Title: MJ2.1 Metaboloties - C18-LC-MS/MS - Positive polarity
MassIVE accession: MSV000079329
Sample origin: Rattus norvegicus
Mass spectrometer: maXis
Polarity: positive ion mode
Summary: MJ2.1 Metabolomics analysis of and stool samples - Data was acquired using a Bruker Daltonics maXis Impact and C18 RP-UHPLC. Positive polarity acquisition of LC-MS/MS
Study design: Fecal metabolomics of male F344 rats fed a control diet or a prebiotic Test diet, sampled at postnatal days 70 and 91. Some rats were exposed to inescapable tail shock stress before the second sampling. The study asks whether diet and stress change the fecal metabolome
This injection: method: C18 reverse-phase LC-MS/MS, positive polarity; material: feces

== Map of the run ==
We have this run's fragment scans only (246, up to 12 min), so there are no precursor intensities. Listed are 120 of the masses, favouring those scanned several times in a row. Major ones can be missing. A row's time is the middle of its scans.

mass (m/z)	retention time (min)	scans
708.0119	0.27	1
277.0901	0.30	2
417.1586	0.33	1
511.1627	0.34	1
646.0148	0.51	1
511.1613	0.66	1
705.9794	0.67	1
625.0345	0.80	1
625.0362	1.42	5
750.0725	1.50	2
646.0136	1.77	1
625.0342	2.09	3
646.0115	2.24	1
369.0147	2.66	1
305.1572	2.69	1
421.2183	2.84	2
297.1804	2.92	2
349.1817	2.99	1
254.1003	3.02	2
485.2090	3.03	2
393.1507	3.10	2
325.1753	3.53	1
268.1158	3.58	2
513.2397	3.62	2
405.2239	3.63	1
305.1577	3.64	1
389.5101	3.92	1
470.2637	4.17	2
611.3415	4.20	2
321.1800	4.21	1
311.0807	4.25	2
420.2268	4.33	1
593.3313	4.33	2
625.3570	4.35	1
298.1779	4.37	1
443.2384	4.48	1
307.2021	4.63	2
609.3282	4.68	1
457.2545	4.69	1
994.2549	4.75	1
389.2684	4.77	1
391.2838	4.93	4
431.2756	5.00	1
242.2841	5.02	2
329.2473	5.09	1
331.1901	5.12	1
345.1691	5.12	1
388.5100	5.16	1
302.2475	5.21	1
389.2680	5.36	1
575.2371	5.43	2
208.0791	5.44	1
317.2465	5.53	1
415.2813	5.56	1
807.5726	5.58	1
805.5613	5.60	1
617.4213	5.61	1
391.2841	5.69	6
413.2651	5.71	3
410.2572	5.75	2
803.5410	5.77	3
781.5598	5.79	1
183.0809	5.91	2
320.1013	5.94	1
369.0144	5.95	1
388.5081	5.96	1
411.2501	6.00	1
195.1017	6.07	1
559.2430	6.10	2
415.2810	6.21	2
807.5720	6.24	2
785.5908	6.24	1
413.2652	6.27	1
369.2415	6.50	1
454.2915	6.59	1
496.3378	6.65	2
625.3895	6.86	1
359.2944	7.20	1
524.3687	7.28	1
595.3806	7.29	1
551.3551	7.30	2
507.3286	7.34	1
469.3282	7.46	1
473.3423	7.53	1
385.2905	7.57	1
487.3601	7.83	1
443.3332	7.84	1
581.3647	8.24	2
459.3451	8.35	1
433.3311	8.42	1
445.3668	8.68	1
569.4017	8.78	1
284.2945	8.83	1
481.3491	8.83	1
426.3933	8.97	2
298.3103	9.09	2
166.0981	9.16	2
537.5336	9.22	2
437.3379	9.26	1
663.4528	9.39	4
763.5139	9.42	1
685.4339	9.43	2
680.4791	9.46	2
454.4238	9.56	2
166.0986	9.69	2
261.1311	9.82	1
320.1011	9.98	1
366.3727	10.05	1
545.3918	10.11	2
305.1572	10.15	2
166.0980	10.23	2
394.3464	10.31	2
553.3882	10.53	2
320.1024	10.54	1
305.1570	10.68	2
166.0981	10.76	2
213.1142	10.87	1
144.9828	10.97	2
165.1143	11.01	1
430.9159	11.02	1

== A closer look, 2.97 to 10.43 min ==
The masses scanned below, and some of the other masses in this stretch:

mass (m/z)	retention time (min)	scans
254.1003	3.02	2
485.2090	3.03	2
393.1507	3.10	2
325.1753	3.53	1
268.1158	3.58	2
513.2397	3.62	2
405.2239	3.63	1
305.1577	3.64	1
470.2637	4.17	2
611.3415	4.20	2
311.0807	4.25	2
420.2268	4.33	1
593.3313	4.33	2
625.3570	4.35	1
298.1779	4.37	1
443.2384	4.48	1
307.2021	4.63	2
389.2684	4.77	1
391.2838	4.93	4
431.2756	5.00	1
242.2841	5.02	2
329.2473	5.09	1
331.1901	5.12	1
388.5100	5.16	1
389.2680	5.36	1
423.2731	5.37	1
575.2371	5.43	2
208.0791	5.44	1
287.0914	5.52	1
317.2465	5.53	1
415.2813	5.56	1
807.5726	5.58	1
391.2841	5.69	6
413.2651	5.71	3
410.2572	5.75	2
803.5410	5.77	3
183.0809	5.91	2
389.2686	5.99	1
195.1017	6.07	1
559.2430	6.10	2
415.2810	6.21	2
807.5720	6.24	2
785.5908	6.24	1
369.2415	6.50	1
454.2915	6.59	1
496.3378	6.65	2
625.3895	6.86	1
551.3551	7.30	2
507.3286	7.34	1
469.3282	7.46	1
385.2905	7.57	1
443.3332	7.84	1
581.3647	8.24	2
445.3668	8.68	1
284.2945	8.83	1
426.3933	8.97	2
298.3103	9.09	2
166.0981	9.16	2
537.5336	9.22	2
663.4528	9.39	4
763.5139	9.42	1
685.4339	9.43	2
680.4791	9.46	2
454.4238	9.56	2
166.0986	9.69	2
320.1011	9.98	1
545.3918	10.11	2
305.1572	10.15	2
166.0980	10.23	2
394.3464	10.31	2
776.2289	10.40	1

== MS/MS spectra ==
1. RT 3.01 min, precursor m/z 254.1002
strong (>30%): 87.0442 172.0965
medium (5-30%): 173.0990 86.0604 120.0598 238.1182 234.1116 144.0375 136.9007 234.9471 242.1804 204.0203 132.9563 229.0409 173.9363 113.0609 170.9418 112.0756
Composition C10H17NNaO5+; not identified further. Another ion of the same compound would help confirm this.
Peak formulas, by exact mass: 86.0604: C4H8NO+ | 87.0442: C4H7O2+ | 112.0756: C6H10NO+ | 172.0965: C8H14NO3+ loss of C2H3NaO2

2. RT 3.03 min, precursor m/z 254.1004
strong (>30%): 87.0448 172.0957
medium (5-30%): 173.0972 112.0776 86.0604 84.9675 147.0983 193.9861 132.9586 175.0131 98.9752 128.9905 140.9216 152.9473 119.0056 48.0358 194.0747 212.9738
Composition C10H17NNaO5+; not identified further. Another ion of the same compound would help confirm this.
Peak formulas, by exact mass: 86.0604: C4H8NO+ | 87.0448: C4H7O2+

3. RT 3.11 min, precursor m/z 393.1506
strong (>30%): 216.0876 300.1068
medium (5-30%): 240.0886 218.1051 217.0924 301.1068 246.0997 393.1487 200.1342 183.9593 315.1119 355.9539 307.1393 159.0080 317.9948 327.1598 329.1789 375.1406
[M+H]+ of C16H20N6O6; best candidate, uncertain: COC(=O)NC(C(=O)OC)C(O)Cc1c(C)nc2n(C)c3nc[nH]c3c(=O)n12.
Peak formulas, by exact mass: 218.1051: C12H14N2O2+• | 240.0886: C12H10N5O+ | 246.0997: C11H12N5O2+ | 300.1068: C11H16N4O6+• | 301.1068: C15H15N3O4+• | 307.1393: C14H19N4O4+ loss of C2H2N2O2 | 375.1406: C16H19N6O5+ loss of H2O | 393.1487: precursor
Possible structures for C16H20N6O6 [M+H]+ (probability): COC(=O)NC(C(=O)OC)C(O)Cc1c(C)nc2n(C)c3nc[nH]c3c(=O)n12 67% | other 33%

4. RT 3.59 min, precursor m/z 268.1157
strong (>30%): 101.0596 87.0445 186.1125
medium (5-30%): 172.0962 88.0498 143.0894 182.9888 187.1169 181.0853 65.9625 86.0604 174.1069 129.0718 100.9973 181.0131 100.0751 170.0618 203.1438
Composition C11H19NNaO5+; not identified further. Another ion of the same compound would help confirm this.
Peak formulas, by exact mass: 86.0604: C4H8NO+ | 87.0445: C4H7O2+ | 100.0751: C5H10NO+ | 101.0596: C5H9O2+ | 172.0962: C8H14NO3+ loss of C3H5NaO2 | 181.0853: C10H13O3+ | 186.1125: C9H16NO3+ loss of C2H3NaO2

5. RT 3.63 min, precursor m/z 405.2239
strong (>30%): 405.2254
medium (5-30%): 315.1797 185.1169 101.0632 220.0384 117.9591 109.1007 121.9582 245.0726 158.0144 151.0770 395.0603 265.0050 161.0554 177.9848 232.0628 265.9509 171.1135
Tentative composition C21H34NaO6+. Some main peaks are unassigned, so the spectrum may be mixed.

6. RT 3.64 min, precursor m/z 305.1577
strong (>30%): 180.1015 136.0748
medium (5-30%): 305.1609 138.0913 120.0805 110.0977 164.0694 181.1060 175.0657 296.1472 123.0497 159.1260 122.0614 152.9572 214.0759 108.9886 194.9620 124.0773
Low-mass fragments fit 120.0805 C8H10N+. No formula scored well. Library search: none.

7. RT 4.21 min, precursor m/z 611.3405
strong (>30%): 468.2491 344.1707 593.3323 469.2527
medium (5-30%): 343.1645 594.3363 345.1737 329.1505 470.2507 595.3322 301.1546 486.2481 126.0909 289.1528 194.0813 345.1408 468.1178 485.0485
Likely formula C33H46N4O7 ([M+H]+, ion C33H47N4O7+). Class: Tetrapyrroles and derivatives.
Peak formulas, by exact mass: 126.0909: C7H12NO+ | 194.0813: C10H12NO3+ | 301.1546: C17H21N2O3+ | 329.1505: C18H21N2O4+ | 343.1645: C19H23N2O4+ | 344.1707: C16H26NO7+ | 345.1408: C13H21N4O7+ | 468.2491: C26H34N3O5+ | 486.2481: C27H36NO7+ | 593.3323: C33H45N4O6+ loss of H2O
Possible structures for C33H46N4O7 [M+H]+ (probability): CCC1C(C=C2NC(Cc3[nH]c(CC4NC(=O)C(C(C)O)=C4C)c(C)c3CCC(=O)O)=C(CCC(=O)O)C2C)NC(=O)C1C 6% | CC=C1C(O)NC(Cc2[nH]c(C=c3[nH]c(=C(O)C4NC(=O)C(C)C4CC)c(C)c3CCC(=O)O)c(CCC(=O)O)c2C)C1C 6% | other 88%

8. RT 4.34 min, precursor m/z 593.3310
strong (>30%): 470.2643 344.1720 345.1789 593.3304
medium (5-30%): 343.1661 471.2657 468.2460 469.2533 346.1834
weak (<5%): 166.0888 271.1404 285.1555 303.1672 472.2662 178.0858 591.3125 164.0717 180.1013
Likely formula C33H44N4O6 ([M+H]+, ion C33H45N4O6+). Class: Tetrapyrroles and derivatives.
Peak formulas, by exact mass: 343.1661: C19H23N2O4+ | 344.1720: C19H24N2O4+• | 470.2643: C26H36N3O5+ | 593.3304: precursor
Possible structures for C33H44N4O6 [M+H]+ (probability): Urobilinogen, CCC1=C(C)C(Cc2[nH]c(Cc3[nH]c(CC4NC(=O)C(C)=C4CC)c(C)c3CCC(=O)O)c(CCC(=O)O)c2C)NC1=O 49% | CCC1=C(C)C(Cc2[nH]c(Cc3[nH]c(CC4NC(=O)C(CC)=C4C)c(C)c3CCC(=O)O)c(CCC(=O)O)c2C)NC1=O 3% | CCC=C(C)C(Cc1[nH]c(C=C2N=C(CC3NC(=O)C(C)=C3CC)C(C)=C2CCC(=O)O)c(CCC(=O)O)c1C)NC=O 3% | other 45%

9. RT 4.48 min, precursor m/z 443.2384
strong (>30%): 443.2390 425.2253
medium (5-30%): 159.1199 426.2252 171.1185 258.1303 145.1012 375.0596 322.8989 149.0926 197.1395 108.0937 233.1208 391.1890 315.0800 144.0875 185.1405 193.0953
Tentative composition C24H36NaO6+. This scan alone may not settle the call.

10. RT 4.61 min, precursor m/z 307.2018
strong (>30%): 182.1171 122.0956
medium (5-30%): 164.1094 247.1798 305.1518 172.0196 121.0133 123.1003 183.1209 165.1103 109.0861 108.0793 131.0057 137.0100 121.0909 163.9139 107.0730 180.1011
Tentative composition C17H27N2O3+.
Peak formulas, by exact mass: 122.0956: C8H12N+ | 180.1011: C10H14NO2+ | 182.1171: C10H16NO2+ | 247.1798: C15H23N2O+ loss of C2H4O2

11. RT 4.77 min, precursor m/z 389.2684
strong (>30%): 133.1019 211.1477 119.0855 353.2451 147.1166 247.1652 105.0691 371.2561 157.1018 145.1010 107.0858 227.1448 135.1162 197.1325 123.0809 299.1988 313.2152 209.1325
Composition C24H37O4+; not identified further.
Peak formulas, by exact mass: 105.0691: C8H9+ | 107.0858: C8H11+ | 119.0855: C9H11+ | 123.0809: C8H11O+ | 133.1019: C10H13+ | 135.1162: C10H15+ | 145.1010: C11H13+ | 147.1166: C11H15+ | 157.1018: C12H13+ | 197.1325: C15H17+ | 209.1325: C16H17+ | 211.1477: C16H19+ | 313.2152: C21H29O2+ loss of C3H8O2

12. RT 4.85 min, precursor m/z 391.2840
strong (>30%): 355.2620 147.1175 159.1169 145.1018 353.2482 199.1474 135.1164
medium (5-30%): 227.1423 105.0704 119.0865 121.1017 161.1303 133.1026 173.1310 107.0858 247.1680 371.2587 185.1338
Composition C24H39O4+; not identified further. Class: Steroids and steroid derivatives.
Peak formulas, by exact mass: 105.0704: C8H9+ | 107.0858: C8H11+ | 119.0865: C9H11+ | 121.1017: C9H13+ | 135.1164: C10H15+ | 145.1018: C11H13+ | 147.1175: C11H15+ | 159.1169: C12H15+ | 199.1474: C15H19+ | 355.2620: C24H35O2+ loss of 2 H2O

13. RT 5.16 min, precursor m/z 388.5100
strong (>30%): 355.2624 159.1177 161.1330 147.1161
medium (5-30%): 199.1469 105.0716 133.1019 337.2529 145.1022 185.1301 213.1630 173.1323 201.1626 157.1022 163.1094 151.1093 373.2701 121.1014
Low-mass fragments fit 173.1323 C13H17+, 161.1330 C12H17+, 159.1177 C12H15+, 147.1161 C11H15+, 133.1019 C10H13+, 121.1014 C9H13+. No formula scored well. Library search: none.

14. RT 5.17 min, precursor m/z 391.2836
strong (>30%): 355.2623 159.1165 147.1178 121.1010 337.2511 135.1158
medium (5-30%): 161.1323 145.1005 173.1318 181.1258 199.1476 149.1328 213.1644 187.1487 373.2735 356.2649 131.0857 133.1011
Likely formula C24H38O4 ([M+H]+, ion C24H39O4+).
Peak formulas, by exact mass: 121.1010: C9H13+ | 131.0857: C10H11+ | 133.1011: C10H13+ | 145.1005: C11H13+ | 147.1178: C11H15+ | 149.1328: C11H17+ | 159.1165: C12H15+ | 161.1323: C12H17+ | 173.1318: C13H17+ | 187.1487: C14H19+ | 199.1476: C15H19+ | 213.1644: C16H21+ | 337.2511: C24H33O+ loss of 3 H2O | 355.2623: C24H35O2+ loss of 2 H2O | 373.2735: C24H37O3+ loss of H2O
Possible structures (probability): CC(CCC(=O)O)C1CCC2C3CC(=O)C4CC(O)CCC4(C)C3CCC12C as [M+H]+ 16% | 3beta,7beta-Dihydroxychol-5-en-24-oic Acid, CC(CCC(=O)O)C1CCC2C3C(O)C=C4CC(O)CCC4(C)C3CCC12C as [M+H]+ 6% | Muricholic acid, CC(CCC(=O)O)C1CCC2C3C(O)C(O)C4CC(O)CCC4(C)C3CCC12C as [M+H-H2O]+ 4% | 12alpha-hydroxy-3-oxo-5beta-cholan-24-oate, CC(CCC(=O)O)C1CCC2C3CCC4CC(=O)CCC4(C)C3CC(O)C12C as [M+H]+ 4% | other 70%

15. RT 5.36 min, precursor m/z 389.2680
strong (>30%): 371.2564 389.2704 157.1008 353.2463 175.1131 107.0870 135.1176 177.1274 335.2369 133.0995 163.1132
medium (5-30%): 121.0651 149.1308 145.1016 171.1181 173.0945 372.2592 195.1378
Composition C24H37O4+; not identified further.
Peak formulas, by exact mass: 121.0651: C8H9O+ | 135.1176: C10H15+ | 145.1016: C11H13+ | 157.1008: C12H13+ | 177.1274: C12H17O+ | 195.1378: C12H19O2+ | 335.2369: C24H31O+ loss of 3 H2O | 353.2463: C24H33O2+ loss of 2 H2O | 371.2564: C24H35O3+ loss of H2O | 389.2704: precursor

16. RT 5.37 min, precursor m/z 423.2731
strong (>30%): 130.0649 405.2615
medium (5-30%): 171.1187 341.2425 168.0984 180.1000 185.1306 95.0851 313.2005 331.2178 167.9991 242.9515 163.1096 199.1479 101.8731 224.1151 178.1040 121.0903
Low-mass fragments fit 130.0649 C9H8N+, 95.0851 C7H11+. No formula scored well. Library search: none.

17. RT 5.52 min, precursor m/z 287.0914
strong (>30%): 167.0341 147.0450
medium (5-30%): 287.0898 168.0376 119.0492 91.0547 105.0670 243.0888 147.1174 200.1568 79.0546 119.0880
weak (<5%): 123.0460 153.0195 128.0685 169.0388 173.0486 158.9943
Composition C16H15O5+; not identified further.
Peak formulas, by exact mass: 79.0546: C6H7+ | 91.0547: C7H7+ | 119.0492: C8H7O+ | 147.0450: C9H7O2+ | 167.0341: C8H7O4+ | 287.0898: precursor
Possible structures for C16H14O5 [M+H]+ (probability): Sakuranetin, COc1cc(O)c2c(c1)OC(c1ccc(O)cc1)CC2=O 18% | COc1cc(O)c2c(c1)OC(c1cccc(O)c1)CC2=O (in silico) 5% | Poriol, Cc1c(O)cc2c(c1O)C(=O)CC(c1ccc(O)cc1)O2 4% | other 73%

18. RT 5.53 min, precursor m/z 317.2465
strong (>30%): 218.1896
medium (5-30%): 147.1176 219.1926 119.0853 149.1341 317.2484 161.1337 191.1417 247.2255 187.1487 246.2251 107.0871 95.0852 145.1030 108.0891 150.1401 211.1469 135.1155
Tentative composition C21H33O2+. Some main peaks are unassigned, so the spectrum may be mixed.

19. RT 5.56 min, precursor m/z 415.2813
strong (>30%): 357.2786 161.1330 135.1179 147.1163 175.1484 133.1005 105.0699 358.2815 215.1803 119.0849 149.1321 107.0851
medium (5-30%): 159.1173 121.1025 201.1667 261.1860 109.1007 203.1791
Composition C24H40NaO4+; not identified further. Class: Steroids and steroid derivatives.
Peak formulas, by exact mass: 105.0699: C8H9+ | 107.0851: C8H11+ | 109.1007: C8H13+ | 119.0849: C9H11+ | 133.1005: C10H13+ | 135.1179: C10H15+ | 147.1163: C11H15+ | 149.1321: C11H17+ | 159.1173: C12H15+ | 161.1330: C12H17+ | 175.1484: C13H19+ | 203.1791: C15H23+ | 215.1803: C16H23+ | 261.1860: C17H25O2+ | 357.2786: C24H37O2+

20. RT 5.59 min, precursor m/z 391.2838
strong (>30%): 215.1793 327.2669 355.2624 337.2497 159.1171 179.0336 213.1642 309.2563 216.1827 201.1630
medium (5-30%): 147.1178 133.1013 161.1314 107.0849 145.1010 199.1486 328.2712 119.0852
[M+H]+ of 12-Ketolithocholic acid (C24H38O4); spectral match. C(=O)(O)CCC(C)C1CCC2C3CCC4CC(O)CCC4(C)C3CC(=O)C12C.
Peak formulas, by exact mass: 107.0849: C8H11+ | 119.0852: C9H11+ | 133.1013: C10H13+ | 145.1010: C11H13+ | 147.1178: C11H15+ | 159.1171: C12H15+ | 199.1486: C15H19+ | 201.1630: C15H21+ | 213.1642: C16H21+ | 215.1793: C16H23+ | 309.2563: C23H33+ | 327.2669: C23H35O+ loss of CH2O2 + H2O | 355.2624: C24H35O2+ loss of 2 H2O

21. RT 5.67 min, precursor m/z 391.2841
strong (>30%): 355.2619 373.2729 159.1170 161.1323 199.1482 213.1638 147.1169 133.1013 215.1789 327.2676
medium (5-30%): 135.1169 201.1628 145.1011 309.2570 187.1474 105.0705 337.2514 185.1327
Likely formula C24H38O4 ([M+H]+, ion C24H39O4+).
Peak formulas, by exact mass: 105.0705: C8H9+ | 133.1013: C10H13+ | 135.1169: C10H15+ | 145.1011: C11H13+ | 147.1169: C11H15+ | 159.1170: C12H15+ | 161.1323: C12H17+ | 185.1327: C14H17+ | 187.1474: C14H19+ | 199.1482: C15H19+ | 213.1638: C16H21+ | 215.1789: C16H23+ | 309.2570: C23H33+ | 327.2676: C23H35O+ loss of CH2O2 + H2O | 337.2514: C24H33O+ loss of 3 H2O | 355.2619: C24H35O2+ loss of 2 H2O | 373.2729: C24H37O3+ loss of H2O
Possible structures for C24H38O4 [M+H]+ (probability): CC(CCC(=O)O)C1CCC2C3CC(=O)C4CC(O)CCC4(C)C3CCC12C 9% | 3beta,7beta-Dihydroxychol-5-en-24-oic Acid, CC(CCC(=O)O)C1CCC2C3C(O)C=C4CC(O)CCC4(C)C3CCC12C 5% | other 86%

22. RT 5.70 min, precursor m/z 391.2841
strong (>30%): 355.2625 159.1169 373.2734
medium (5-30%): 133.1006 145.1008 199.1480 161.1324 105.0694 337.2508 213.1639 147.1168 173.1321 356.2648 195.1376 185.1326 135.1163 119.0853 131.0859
Likely formula C24H38O4 ([M+H]+, ion C24H39O4+).
Peak formulas, by exact mass: 105.0694: C8H9+ | 119.0853: C9H11+ | 131.0859: C10H11+ | 133.1006: C10H13+ | 135.1163: C10H15+ | 145.1008: C11H13+ | 147.1168: C11H15+ | 159.1169: C12H15+ | 161.1324: C12H17+ | 173.1321: C13H17+ | 185.1326: C14H17+ | 195.1376: C12H19O2+ | 199.1480: C15H19+ | 213.1639: C16H21+ | 355.2625: C24H35O2+ loss of 2 H2O | 373.2734: C24H37O3+ loss of H2O
Possible structures for C24H38O4 [M+H]+ (probability): CC(CCC(=O)O)C1CCC2C3CC(=O)C4CC(O)CCC4(C)C3CCC12C 9% | 3beta,7beta-Dihydroxychol-5-en-24-oic Acid, CC(CCC(=O)O)C1CCC2C3C(O)C=C4CC(O)CCC4(C)C3CCC12C 5% | other 86%

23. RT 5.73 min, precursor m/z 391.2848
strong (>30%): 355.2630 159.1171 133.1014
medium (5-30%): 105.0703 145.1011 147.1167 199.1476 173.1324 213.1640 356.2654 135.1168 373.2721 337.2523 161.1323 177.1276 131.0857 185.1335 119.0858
Likely formula C24H38O4 ([M+H]+, ion C24H39O4+).
Peak formulas, by exact mass: 105.0703: C8H9+ | 119.0858: C9H11+ | 131.0857: C10H11+ | 133.1014: C10H13+ | 135.1168: C10H15+ | 145.1011: C11H13+ | 147.1167: C11H15+ | 159.1171: C12H15+ | 161.1323: C12H17+ | 173.1324: C13H17+ | 177.1276: C12H17O+ | 185.1335: C14H17+ | 199.1476: C15H19+ | 213.1640: C16H21+ | 337.2523: C24H33O+ loss of 3 H2O | 355.2630: C24H35O2+ loss of 2 H2O | 373.2721: C24H37O3+ loss of H2O
Possible structures for C24H38O4 [M+H]+ (probability): CC(CCC(=O)O)C1CCC2C3CC(=O)C4CC(O)CCC4(C)C3CCC12C 9% | 3beta,7beta-Dihydroxychol-5-en-24-oic Acid, CC(CCC(=O)O)C1CCC2C3C(O)C=C4CC(O)CCC4(C)C3CCC12C 5% | other 86%

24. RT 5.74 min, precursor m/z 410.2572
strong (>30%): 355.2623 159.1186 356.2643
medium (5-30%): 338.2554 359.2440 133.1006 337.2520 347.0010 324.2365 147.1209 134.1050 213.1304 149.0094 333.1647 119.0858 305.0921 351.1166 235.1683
Low-mass fragments fit 133.1006 C10H13+, 119.0858 C9H11+. No formula scored well. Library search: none.

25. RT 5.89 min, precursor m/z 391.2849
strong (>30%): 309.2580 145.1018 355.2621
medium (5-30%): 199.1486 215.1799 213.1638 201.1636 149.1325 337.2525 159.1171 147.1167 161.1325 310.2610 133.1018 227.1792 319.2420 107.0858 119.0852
Level 2: 12-Ketolithocholic acid | C24H38O4 | [M+H]+ | O=C(O)CCC(C)C1CCC2C3CCC4CC(O)CCC4(C)C3CC(=O)C12C.
Peak formulas, by exact mass: 107.0858: C8H11+ | 119.0852: C9H11+ | 133.1018: C10H13+ | 145.1018: C11H13+ | 147.1167: C11H15+ | 149.1325: C11H17+ | 159.1171: C12H15+ | 161.1325: C12H17+ | 199.1486: C15H19+ | 201.1636: C15H21+ | 213.1638: C16H21+ | 215.1799: C16H23+ | 227.1792: C17H23+ | 309.2580: C23H33+ | 319.2420: C24H31+ | 337.2525: C24H33O+ loss of 3 H2O | 355.2621: C24H35O2+ loss of 2 H2O

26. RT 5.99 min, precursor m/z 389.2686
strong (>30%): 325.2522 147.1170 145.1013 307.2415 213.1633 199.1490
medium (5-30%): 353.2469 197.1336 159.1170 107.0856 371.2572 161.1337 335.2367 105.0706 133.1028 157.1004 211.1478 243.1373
Composition C24H37O4+; not identified further.
Peak formulas, by exact mass: 105.0706: C8H9+ | 107.0856: C8H11+ | 145.1013: C11H13+ | 147.1170: C11H15+ | 157.1004: C12H13+ | 159.1170: C12H15+ | 197.1336: C15H17+ | 199.1490: C15H19+ | 211.1478: C16H19+ | 213.1633: C16H21+ | 243.1373: C16H19O2+ | 307.2415: C23H31+ | 325.2522: C23H33O+ loss of CH2O2 + H2O | 335.2367: C24H31O+ loss of 3 H2O | 353.2469: C24H33O2+ loss of 2 H2O | 371.2572: C24H35O3+ loss of H2O

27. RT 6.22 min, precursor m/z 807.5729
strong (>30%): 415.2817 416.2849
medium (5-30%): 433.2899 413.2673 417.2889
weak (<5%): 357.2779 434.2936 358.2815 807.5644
Composition C48H80NaO8+; not identified further.
Peak formulas, by exact mass: 415.2817: C24H40NaO4+ | 433.2899: C33H37+

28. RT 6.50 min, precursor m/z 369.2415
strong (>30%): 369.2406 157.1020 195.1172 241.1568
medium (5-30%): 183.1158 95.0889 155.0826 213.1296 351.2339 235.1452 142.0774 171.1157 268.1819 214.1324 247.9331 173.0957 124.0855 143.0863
Tentative composition C24H33O3+.

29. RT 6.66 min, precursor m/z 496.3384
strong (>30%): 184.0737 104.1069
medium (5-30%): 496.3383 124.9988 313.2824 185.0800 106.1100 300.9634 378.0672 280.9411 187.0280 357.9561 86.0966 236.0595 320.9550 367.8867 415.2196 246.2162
Lipid: LPC 16:0 (C24H50NO7P, [M+H]+).
Peak formulas, by exact mass: 86.0966: C5H12N+ | 104.1069: C5H14NO+ | 184.0737: C5H15NO4P+ | 496.3383: precursor

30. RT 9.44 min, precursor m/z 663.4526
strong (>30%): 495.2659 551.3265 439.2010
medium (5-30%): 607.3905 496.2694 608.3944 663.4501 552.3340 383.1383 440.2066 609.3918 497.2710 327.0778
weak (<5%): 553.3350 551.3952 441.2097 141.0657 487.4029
Level 2: Tris(2,4-di-tert-butylphenyl)phosphate | C42H63O4P | [M+H]+ | CC(C)(C)c1ccc(OP(=O)(Oc2ccc(C(C)(C)C)cc2C(C)(C)C)Oc2ccc(C(C)(C)C)cc2C(C)(C)C)c(C(C)(C)C)c1.
Peak formulas, by exact mass: 327.0778: C18H16O4P+ | 495.2659: C30H40O4P+ | 551.3265: C34H48O4P+ | 552.3340: C34H49O4P+• | 607.3905: C38H56O4P+ loss of C4H8 | 663.4501: precursor

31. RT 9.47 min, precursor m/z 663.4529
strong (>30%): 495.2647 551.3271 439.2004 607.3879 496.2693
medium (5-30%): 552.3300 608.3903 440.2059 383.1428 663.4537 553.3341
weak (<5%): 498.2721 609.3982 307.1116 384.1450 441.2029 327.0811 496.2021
Neutral formula C42H63O4P ([M+H]+); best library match Tris(2,4-di-tert-butylphenyl)phosphate, SMILES c1(C(C)(C)C)cc(C(C)(C)C)ccc1OP(=O)(Oc1ccc(C(C)(C)C)cc1C(C)(C)C)Oc1ccc(C(C)(C)C)cc1C(C)(C)C.
Peak formulas, by exact mass: 383.1428: C22H24O4P+ | 495.2647: C30H40O4P+ | 551.3271: C34H48O4P+ | 663.4537: precursor

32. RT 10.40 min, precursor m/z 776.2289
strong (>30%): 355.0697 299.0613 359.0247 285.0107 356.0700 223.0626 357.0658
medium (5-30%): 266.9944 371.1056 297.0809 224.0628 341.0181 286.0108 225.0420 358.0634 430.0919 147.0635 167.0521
Reads as siloxane background ion. This scan alone may not settle the call.

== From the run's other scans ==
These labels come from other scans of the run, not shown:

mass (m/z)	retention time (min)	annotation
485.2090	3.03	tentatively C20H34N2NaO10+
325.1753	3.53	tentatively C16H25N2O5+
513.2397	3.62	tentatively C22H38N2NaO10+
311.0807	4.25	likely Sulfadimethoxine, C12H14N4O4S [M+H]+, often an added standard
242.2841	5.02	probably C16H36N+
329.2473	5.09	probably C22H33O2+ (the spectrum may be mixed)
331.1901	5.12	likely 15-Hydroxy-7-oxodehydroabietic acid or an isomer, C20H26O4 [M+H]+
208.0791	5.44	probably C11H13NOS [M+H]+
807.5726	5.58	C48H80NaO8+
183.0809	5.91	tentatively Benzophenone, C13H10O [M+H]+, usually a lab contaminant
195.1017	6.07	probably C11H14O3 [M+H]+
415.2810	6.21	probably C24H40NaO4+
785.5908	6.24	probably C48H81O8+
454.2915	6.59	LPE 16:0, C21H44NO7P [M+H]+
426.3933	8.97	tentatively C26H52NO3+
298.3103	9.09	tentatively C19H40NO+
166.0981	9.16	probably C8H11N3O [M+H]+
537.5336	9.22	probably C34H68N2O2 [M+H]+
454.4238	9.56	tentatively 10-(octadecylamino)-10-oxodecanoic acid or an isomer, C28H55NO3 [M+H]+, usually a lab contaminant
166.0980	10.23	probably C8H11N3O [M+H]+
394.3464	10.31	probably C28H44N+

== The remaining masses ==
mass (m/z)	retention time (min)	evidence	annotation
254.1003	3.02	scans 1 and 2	probably C10H17NNaO5+
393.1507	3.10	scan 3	tentatively COC(=O)NC(C(=O)OC)C(O)Cc1c(C)nc2n(C)c3nc[nH]c3c(=O)n12, C16H20N6O6 [M+H]+
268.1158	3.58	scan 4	probably C11H19NNaO5+
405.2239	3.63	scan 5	tentatively C21H34NaO6+ (the spectrum may be mixed)
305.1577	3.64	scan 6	not assigned
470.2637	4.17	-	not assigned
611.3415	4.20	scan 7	probably C33H46N4O7 [M+H]+
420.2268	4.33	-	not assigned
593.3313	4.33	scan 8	probably C33H44N4O6 [M+H]+
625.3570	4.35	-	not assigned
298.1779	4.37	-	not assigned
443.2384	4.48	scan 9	tentatively C24H36NaO6+
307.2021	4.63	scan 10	tentatively C17H27N2O3+
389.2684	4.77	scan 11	C24H37O4+
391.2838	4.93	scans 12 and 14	probably C24H38O4 [M+H]+
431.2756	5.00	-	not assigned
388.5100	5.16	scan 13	not assigned
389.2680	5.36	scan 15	C24H37O4+
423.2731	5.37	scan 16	not assigned
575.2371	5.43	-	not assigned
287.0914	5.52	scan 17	C16H15O5+
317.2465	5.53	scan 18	tentatively C21H33O2+ (the spectrum may be mixed)
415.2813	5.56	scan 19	C24H40NaO4+
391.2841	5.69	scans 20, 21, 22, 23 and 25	putatively 12-Ketolithocholic acid, C24H38O4 [M+H]+
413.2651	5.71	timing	probably [M+Na]+ of the molecule that gives 391.2841 (putatively 12-Ketolithocholic acid)
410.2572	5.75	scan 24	not assigned
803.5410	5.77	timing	probably [2M+Na]+ of the molecule that gives 391.2841 (putatively 12-Ketolithocholic acid)
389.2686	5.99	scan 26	C24H37O4+
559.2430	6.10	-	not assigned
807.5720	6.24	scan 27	C48H80NaO8+
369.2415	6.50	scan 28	tentatively C24H33O3+
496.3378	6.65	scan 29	LPC 16:0, C24H50NO7P [M+H]+
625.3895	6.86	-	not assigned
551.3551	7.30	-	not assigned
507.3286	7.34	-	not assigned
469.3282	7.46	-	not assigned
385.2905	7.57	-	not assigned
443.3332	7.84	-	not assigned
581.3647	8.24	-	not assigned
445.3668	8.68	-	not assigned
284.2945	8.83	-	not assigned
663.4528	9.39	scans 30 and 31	putatively Tris(2,4-di-tert-butylphenyl)phosphate, C42H63O4P [M+H]+, usually a lab contaminant
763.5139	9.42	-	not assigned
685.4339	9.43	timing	probably [M+Na]+ of the molecule that gives 663.4528 (putatively Tris(2,4-di-tert-butylphenyl)phosphate), usually a lab contaminant
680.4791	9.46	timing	probably [M+NH4]+ of the molecule that gives 663.4528 (putatively Tris(2,4-di-tert-butylphenyl)phosphate), usually a lab contaminant
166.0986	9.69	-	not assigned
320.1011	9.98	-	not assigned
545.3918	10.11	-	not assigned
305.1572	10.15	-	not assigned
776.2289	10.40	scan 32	probably a siloxane background ion

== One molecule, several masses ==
- At 5.69 min, 3 masses probably come from one molecule, putatively 12-Ketolithocholic acid (C24H38O4): 391.2841 [M+H]+, 413.2651 [M+Na]+ and 803.5410 [2M+Na]+.
- At 9.39 min, 3 masses probably come from one molecule, putatively Tris(2,4-di-tert-butylphenyl)phosphate (C42H63O4P), usually a lab contaminant: 663.4528 [M+H]+, 685.4339 [M+Na]+ and 680.4791 [M+NH4]+.